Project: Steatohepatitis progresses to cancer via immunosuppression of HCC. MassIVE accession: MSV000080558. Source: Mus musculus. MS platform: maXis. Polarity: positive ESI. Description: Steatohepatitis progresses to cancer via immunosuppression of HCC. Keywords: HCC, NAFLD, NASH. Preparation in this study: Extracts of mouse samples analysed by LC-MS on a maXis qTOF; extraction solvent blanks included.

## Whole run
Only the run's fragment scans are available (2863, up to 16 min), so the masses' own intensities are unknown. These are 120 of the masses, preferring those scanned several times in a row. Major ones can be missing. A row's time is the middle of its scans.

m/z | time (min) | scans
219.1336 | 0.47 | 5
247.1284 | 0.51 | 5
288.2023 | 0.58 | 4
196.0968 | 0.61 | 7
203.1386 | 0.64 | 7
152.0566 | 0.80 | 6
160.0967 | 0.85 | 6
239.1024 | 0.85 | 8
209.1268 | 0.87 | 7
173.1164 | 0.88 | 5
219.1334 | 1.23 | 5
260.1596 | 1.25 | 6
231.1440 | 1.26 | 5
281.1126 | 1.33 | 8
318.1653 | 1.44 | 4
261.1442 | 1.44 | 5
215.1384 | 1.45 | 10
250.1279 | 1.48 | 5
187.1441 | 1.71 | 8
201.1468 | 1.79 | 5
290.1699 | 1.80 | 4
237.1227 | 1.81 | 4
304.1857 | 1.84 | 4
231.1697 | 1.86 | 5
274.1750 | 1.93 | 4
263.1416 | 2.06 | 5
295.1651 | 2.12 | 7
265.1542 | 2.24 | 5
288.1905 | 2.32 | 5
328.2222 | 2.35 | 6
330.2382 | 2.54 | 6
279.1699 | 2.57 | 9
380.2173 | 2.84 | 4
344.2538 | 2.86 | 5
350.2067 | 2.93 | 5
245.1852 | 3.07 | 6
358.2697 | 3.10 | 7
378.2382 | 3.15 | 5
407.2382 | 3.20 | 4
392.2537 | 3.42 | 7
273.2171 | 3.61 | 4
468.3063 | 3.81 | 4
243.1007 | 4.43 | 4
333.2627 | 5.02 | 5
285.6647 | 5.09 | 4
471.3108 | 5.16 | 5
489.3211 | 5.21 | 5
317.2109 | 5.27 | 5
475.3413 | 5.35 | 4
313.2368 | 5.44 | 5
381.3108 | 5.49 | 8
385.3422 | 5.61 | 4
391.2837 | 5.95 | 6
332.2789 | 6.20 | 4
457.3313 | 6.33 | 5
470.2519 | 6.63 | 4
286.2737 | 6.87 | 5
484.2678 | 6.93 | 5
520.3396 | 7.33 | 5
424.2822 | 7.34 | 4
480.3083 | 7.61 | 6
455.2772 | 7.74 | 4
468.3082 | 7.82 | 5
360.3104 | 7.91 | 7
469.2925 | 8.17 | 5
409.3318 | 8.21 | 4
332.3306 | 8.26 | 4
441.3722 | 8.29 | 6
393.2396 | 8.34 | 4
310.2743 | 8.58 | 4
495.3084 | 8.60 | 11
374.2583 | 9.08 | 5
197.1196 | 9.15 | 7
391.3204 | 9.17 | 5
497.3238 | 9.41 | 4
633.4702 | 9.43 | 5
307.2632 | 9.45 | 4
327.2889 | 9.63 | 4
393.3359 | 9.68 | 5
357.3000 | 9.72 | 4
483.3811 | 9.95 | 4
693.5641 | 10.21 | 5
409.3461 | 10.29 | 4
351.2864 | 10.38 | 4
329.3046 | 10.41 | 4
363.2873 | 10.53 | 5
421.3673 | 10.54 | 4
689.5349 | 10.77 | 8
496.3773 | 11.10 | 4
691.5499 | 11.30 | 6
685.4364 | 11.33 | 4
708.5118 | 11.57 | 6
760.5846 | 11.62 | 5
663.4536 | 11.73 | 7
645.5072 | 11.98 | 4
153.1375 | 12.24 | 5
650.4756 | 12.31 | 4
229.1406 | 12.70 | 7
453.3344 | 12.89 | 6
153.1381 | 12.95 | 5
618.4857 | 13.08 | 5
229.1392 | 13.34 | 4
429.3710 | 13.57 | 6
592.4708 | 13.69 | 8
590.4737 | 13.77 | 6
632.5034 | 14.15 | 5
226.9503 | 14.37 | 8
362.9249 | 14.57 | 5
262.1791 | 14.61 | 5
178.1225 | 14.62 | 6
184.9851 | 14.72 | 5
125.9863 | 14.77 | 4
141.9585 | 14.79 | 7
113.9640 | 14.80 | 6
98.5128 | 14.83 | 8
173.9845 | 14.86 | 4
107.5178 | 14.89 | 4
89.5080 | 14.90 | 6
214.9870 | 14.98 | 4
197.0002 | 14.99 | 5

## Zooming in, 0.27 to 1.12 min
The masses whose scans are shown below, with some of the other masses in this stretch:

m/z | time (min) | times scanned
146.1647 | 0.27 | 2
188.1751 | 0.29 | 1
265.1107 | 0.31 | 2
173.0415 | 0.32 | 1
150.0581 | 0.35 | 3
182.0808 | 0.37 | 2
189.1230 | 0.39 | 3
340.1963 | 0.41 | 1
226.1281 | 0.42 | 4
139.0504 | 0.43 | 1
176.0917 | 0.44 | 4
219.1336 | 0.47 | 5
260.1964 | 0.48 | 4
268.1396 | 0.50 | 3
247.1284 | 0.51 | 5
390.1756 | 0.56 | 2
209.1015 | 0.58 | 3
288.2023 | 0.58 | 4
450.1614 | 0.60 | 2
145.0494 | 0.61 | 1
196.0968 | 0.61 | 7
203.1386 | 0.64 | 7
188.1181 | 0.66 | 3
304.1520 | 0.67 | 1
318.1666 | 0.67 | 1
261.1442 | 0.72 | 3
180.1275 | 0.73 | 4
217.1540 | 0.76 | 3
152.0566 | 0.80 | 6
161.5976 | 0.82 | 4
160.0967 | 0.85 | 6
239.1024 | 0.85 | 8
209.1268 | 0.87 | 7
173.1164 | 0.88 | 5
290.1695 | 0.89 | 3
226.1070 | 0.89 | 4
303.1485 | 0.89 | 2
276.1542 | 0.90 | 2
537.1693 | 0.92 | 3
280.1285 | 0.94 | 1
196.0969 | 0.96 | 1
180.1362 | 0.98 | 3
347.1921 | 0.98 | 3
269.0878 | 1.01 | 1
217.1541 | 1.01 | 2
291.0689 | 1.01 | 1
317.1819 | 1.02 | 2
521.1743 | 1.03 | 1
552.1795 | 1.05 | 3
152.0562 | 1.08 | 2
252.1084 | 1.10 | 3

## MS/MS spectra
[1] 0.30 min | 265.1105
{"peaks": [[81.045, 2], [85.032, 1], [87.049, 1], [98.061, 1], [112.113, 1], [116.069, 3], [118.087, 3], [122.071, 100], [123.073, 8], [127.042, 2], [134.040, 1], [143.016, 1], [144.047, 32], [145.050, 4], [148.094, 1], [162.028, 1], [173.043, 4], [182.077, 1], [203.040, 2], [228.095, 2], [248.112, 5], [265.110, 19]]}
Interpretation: Ion formula C12H17N4OS+; adduct and structure open. (p = 1.00).
Peaks: 265.110 precursor; 144.047 C6H10NOS+; 122.071 C6H8N3+

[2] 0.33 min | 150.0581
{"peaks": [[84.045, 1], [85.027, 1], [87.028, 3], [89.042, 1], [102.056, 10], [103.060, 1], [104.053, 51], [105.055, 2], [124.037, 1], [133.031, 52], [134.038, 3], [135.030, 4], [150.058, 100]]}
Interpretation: Methionine, CSCCC(N)C(=O)O; C5H11NO2S, [M+H]+. No standard was run. (p = 0.91).
Peaks: 150.058 precursor; 133.031 C5H9O2S+; 104.053 C4H10NS+; 102.056 C4H8NO2+
Candidates for C5H11NO2S [M+H]+, with the chance of each: Methionine, CSCCC(N)C(=O)O (91%); other (9%)

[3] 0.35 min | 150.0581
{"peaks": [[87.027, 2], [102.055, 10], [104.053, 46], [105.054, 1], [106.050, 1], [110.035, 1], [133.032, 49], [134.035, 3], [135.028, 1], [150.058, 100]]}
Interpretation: Ion formula C5H12NO2S+; adduct and structure open. (p = 1.00).
Peaks: 150.058 precursor; 133.032 C5H9O2S+; 104.053 C4H10NS+; 102.055 C4H8NO2+; 87.027 C4H7S+

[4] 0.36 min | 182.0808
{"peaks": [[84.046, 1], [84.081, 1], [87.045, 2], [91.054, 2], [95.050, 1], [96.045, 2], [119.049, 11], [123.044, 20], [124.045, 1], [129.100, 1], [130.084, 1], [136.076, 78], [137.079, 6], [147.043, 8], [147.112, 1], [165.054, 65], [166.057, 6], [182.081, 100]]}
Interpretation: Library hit: Tyrosine; C9H11NO3; [M+H]+; NC(Cc1ccc(O)cc1)C(=O)O.
Peaks: 182.081 precursor; 165.054 C9H9O3+; 147.043 C9H7O2+; 136.076 C8H10NO+; 123.044 C7H7O2+; 119.049 C8H7O+

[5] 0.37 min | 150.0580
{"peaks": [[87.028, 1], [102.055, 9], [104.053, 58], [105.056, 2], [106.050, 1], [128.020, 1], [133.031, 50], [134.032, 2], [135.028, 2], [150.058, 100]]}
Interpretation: Ion formula C5H12NO2S+; adduct and structure open. (p = 1.00).
Peaks: 150.058 precursor; 133.031 C5H9O2S+; 104.053 C4H10NS+; 102.055 C4H8NO2+

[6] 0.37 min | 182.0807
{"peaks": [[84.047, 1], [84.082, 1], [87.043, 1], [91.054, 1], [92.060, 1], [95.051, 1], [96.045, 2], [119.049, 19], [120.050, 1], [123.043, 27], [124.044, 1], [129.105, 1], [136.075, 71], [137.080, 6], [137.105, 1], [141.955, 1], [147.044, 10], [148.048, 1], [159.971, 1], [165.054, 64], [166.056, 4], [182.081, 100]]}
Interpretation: Neutral formula C9H11NO3 ([M+H]+); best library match Tyrosine, SMILES NC(Cc1ccc(O)cc1)C(=O)O.
Peaks: 182.081 precursor; 165.054 C9H9O3+; 147.044 C9H7O2+; 136.075 C8H10NO+; 123.043 C7H7O2+; 119.049 C8H7O+; 91.054 C7H7+

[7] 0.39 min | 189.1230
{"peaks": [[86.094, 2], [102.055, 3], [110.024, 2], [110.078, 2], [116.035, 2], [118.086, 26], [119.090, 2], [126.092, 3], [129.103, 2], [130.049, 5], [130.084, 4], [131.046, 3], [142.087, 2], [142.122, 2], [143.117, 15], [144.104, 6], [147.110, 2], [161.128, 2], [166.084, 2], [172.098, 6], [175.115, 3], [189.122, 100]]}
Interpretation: C8H17N2O3+; most likely C8H16N2O3 as [M+H]+. No structure assigned. (p = 0.91).
Peaks: 189.122 precursor; 161.128 C7H17N2O2+; 143.117 C7H15N2O+; 142.087 C7H12NO2+; 130.049 C5H8NO3+; 129.103 C6H13N2O+; 126.092 C7H12NO+; 118.086 C5H12NO2+; 116.035 C4H6NO3+; 102.055 C4H8NO2+

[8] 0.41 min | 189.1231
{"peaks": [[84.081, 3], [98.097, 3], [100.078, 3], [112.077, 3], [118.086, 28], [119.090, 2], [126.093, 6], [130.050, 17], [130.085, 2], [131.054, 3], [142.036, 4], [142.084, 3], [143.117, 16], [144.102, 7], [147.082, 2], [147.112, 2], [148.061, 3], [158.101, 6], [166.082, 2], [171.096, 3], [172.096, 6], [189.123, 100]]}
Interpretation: C8H17N2O3+; most likely C8H16N2O3 as [M+H]+. No structure assigned. (p = 0.92).
Peaks: 189.123 precursor; 172.096 C8H14NO3+; 147.112 C6H15N2O2+; 144.102 C7H14NO2+; 143.117 C7H15N2O+; 130.050 C5H8NO3+; 118.086 C5H12NO2+; 84.081 C5H10N+

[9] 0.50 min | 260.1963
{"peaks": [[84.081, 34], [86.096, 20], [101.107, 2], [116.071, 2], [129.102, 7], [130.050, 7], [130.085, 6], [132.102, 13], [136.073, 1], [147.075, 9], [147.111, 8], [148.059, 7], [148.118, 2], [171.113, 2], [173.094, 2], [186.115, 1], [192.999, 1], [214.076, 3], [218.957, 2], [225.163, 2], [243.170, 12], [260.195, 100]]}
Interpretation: Level 3: C12H25N3O3 | [M+H]+ | Lysyl-Isoleucine or isomer | CCC(C)C(NC(=O)C(N)CCCCN)C(=O)O The spectrum does not separate it from H-Lys-Leu-OH (CC(C)CC(NC(=O)C(N)CCCCN)C(=O)O).
Peaks: 260.195 precursor; 243.170 C12H23N2O3+; 171.113 C8H15N2O2+; 147.075 C5H11N2O3+; 132.102 C6H14NO2+; 130.085 C6H12NO2+; 130.050 C5H8NO3+; 129.102 C6H13N2O+; 116.071 C5H10NO2+; 101.107 C5H13N2+; 86.096 C5H12N+; 84.081 C5H10N+

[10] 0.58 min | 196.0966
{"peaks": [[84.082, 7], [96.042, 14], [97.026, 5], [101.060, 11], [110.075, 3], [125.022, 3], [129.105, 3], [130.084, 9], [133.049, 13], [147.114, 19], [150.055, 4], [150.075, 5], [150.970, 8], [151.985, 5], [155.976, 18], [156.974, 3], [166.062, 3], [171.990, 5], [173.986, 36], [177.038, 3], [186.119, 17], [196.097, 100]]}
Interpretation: Tentative composition C10H14NO3+.

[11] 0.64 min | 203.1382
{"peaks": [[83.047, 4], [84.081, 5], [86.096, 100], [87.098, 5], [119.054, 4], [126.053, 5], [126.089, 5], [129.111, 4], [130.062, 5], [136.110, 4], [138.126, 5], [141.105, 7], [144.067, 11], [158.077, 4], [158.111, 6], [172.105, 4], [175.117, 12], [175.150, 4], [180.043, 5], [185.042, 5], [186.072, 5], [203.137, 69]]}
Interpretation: Ion formula C9H19N2O3+; adduct and structure open. (p = 0.97).
Peaks: 203.137 precursor; 86.096 C5H12N+; 84.081 C5H10N+

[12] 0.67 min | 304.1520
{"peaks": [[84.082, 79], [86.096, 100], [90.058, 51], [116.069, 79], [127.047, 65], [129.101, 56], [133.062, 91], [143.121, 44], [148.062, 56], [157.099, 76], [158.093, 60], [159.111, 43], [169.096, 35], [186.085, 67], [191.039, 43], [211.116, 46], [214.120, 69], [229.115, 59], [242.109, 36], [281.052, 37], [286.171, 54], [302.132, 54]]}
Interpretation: Small ions: 86.096 C5H12N+.

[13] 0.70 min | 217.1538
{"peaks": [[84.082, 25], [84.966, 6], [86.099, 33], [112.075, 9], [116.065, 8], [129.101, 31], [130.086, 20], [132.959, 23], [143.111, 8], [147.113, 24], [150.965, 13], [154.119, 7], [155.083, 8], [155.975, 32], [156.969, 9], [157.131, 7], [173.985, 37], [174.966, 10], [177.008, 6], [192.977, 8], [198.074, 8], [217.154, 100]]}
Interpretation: Ion formula C10H21N2O3+; adduct and structure open. This scan alone may not settle the call.

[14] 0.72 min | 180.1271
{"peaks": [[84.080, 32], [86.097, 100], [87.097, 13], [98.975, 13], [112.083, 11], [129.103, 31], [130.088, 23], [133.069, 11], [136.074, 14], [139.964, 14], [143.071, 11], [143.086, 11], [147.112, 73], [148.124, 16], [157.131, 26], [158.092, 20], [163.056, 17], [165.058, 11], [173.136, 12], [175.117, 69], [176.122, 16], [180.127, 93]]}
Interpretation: Unassigned.

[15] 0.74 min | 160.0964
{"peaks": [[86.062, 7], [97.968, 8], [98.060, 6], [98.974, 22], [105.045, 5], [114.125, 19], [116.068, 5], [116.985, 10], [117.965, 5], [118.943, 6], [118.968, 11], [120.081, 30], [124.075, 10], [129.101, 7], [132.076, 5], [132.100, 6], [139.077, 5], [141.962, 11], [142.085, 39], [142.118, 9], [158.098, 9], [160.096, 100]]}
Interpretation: Ion formula C7H14NO3+; adduct and structure open.

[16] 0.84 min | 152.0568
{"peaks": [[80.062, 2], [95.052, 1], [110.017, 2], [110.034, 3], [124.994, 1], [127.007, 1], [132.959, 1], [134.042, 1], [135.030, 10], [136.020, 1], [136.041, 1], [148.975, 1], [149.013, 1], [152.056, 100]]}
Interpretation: Ion formula C5H6N5O+; adduct and structure open. (p = 0.99). Likely class: Imidazopyrimidines.
Peaks: 152.056 precursor; 135.030 C5H3N4O+; 110.034 C4H4N3O+

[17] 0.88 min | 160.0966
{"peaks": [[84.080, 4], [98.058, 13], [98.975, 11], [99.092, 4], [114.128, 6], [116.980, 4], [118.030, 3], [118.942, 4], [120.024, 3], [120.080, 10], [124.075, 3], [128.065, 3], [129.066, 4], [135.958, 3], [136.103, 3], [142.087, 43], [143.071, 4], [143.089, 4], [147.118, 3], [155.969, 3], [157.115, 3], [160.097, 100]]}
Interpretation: Ion formula C7H14NO3+; adduct and structure open. (p = 0.96).
Peaks: 160.097 precursor; 142.087 C7H12NO2+; 124.075 C7H10NO+; 84.080 C5H10N+

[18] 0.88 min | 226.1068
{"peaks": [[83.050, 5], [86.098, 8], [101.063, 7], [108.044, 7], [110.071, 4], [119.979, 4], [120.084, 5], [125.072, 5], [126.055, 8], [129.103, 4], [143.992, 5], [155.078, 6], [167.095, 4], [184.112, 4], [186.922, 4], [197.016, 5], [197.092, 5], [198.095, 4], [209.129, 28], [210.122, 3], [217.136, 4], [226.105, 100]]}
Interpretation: Small ions: 126.055 C6H8NO2+, 110.071 C5H8N3+.

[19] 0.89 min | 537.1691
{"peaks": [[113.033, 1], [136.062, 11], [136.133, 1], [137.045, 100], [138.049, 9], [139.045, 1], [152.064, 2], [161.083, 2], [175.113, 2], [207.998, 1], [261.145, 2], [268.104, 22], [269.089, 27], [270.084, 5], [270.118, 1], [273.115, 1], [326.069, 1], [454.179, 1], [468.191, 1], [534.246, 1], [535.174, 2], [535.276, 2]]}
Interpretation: Ion formula C20H25N8O10+; adduct and structure open. (p = 0.91).
Peaks: 269.089 C11H9N8O+; 268.104 C10H14N5O4+; 137.045 C5H5N4O+; 136.062 C5H6N5+

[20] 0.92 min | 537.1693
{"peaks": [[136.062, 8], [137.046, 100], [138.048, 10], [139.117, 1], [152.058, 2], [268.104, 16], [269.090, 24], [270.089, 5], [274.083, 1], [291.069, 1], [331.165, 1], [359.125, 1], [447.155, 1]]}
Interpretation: Ion formula C20H25N8O10+; adduct and structure open. (p = 0.91). Likely class: Purine nucleosides.
Peaks: 269.090 C11H9N8O+; 268.104 C10H14N5O4+; 137.046 C5H5N4O+; 136.062 C5H6N5+

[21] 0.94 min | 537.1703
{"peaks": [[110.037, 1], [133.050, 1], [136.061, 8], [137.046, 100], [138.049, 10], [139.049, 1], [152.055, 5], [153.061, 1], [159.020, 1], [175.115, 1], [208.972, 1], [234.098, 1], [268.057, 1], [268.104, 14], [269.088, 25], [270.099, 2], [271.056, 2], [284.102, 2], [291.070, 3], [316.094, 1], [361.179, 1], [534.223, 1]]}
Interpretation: Ion formula C20H25N8O10+; adduct and structure open. (p = 0.91). Likely class: Purine nucleosides.
Peaks: 268.104 C10H14N5O4+; 152.055 C4H10NO5+; 137.046 C5H5N4O+; 136.061 C5H6N5+

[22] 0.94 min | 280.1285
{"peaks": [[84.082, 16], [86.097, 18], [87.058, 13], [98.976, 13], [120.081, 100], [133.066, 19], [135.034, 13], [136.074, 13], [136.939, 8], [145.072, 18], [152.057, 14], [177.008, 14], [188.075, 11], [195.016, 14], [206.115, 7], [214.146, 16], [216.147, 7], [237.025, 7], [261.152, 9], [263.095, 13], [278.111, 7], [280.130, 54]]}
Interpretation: Tentative composition C13H18N3O4+. This ion alone may not settle the call.

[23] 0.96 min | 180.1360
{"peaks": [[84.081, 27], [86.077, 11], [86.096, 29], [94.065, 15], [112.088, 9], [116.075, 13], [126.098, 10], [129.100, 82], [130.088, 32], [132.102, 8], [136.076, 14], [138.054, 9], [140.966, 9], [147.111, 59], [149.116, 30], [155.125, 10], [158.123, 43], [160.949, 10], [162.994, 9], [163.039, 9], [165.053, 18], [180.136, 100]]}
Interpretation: Small ions: 86.096 C5H12N+, 84.081 C5H10N+.

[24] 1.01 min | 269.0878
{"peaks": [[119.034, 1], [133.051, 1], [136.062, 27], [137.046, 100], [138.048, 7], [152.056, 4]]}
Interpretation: Inosine, O=c1nc[nH]c2c1ncn2C1OC(CO)C(O)C1O; C10H12N4O5, [M+H]+. No standard was run. (p = 0.91). Likely class: Purine nucleosides.
Peaks: 137.046 C5H5N4O+ (piece *n1cnc2c(=O)nc[nH]c21)
Candidates for C10H12N4O5 [M+H]+, with the chance of each: Inosine, O=c1nc[nH]c2c1ncn2C1OC(CO)C(O)C1O (91%); other (9%)

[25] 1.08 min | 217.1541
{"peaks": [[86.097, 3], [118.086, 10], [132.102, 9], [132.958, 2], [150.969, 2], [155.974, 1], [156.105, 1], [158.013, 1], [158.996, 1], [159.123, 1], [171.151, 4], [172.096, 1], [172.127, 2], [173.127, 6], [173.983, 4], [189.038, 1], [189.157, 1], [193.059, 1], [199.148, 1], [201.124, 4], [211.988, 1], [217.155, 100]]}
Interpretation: C10H21N2O3+; most likely C10H20N2O3 as [M+H]+. No structure assigned. (p = 0.92).
Peaks: 217.155 precursor; 201.124 C9H17N2O3+; 173.127 C8H17N2O2+; 172.096 C8H14NO3+; 132.102 C6H14NO2+; 118.086 C5H12NO2+; 86.097 C5H12N+

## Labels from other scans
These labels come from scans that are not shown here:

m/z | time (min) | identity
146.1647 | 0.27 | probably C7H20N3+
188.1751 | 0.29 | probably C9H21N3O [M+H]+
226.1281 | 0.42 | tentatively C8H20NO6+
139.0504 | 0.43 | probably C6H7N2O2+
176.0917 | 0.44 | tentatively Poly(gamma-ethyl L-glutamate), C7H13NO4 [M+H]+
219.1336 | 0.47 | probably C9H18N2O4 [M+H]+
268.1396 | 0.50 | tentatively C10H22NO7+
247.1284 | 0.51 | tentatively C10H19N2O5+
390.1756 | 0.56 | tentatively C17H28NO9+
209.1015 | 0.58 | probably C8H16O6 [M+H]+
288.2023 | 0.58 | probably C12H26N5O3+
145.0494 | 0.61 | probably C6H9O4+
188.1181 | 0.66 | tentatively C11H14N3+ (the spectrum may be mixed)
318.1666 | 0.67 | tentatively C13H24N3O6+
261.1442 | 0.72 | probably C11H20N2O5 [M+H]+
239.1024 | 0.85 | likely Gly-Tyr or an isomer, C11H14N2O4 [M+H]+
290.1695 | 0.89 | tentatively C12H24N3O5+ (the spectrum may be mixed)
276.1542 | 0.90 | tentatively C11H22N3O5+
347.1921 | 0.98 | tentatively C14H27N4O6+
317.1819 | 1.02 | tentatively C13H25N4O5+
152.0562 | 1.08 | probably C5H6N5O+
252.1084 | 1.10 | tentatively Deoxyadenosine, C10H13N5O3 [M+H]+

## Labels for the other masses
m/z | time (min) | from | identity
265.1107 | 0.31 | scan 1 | C12H17N4OS+
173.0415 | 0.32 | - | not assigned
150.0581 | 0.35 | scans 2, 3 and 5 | Methionine, C5H11NO2S [M+H]+
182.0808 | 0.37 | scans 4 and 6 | putatively Tyrosine, C9H11NO3 [M+H]+
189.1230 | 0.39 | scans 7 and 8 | probably C8H16N2O3 [M+H]+
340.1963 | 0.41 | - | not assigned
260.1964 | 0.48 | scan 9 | tentatively Lysyl-Isoleucine or an isomer, C12H25N3O3 [M+H]+
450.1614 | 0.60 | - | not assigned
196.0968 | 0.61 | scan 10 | tentatively C10H14NO3+
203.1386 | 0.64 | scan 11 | C9H19N2O3+
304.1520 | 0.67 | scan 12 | not assigned
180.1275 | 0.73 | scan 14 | not assigned
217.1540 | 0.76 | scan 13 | probably C10H21N2O3+
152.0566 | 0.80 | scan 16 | C5H6N5O+
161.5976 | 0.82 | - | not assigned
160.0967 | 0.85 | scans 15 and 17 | probably C7H14NO3+
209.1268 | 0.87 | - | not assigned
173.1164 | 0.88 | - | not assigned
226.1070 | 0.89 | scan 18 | not assigned
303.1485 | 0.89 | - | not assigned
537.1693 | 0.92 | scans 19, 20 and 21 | C20H25N8O10+
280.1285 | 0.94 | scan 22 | tentatively C13H18N3O4+
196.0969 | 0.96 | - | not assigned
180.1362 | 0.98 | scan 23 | not assigned
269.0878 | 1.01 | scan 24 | Inosine, C10H12N4O5 [M+H]+
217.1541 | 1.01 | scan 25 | probably C10H20N2O3 [M+H]+
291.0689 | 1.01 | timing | probably [M+Na]+ of the molecule that gives 269.0878 (Inosine)
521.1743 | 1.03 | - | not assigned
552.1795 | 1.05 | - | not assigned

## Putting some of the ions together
- At 1.01 min, 2 masses probably come from one molecule, Inosine (C10H12N4O5): 269.0878 [M+H]+ and 291.0689 [M+Na]+.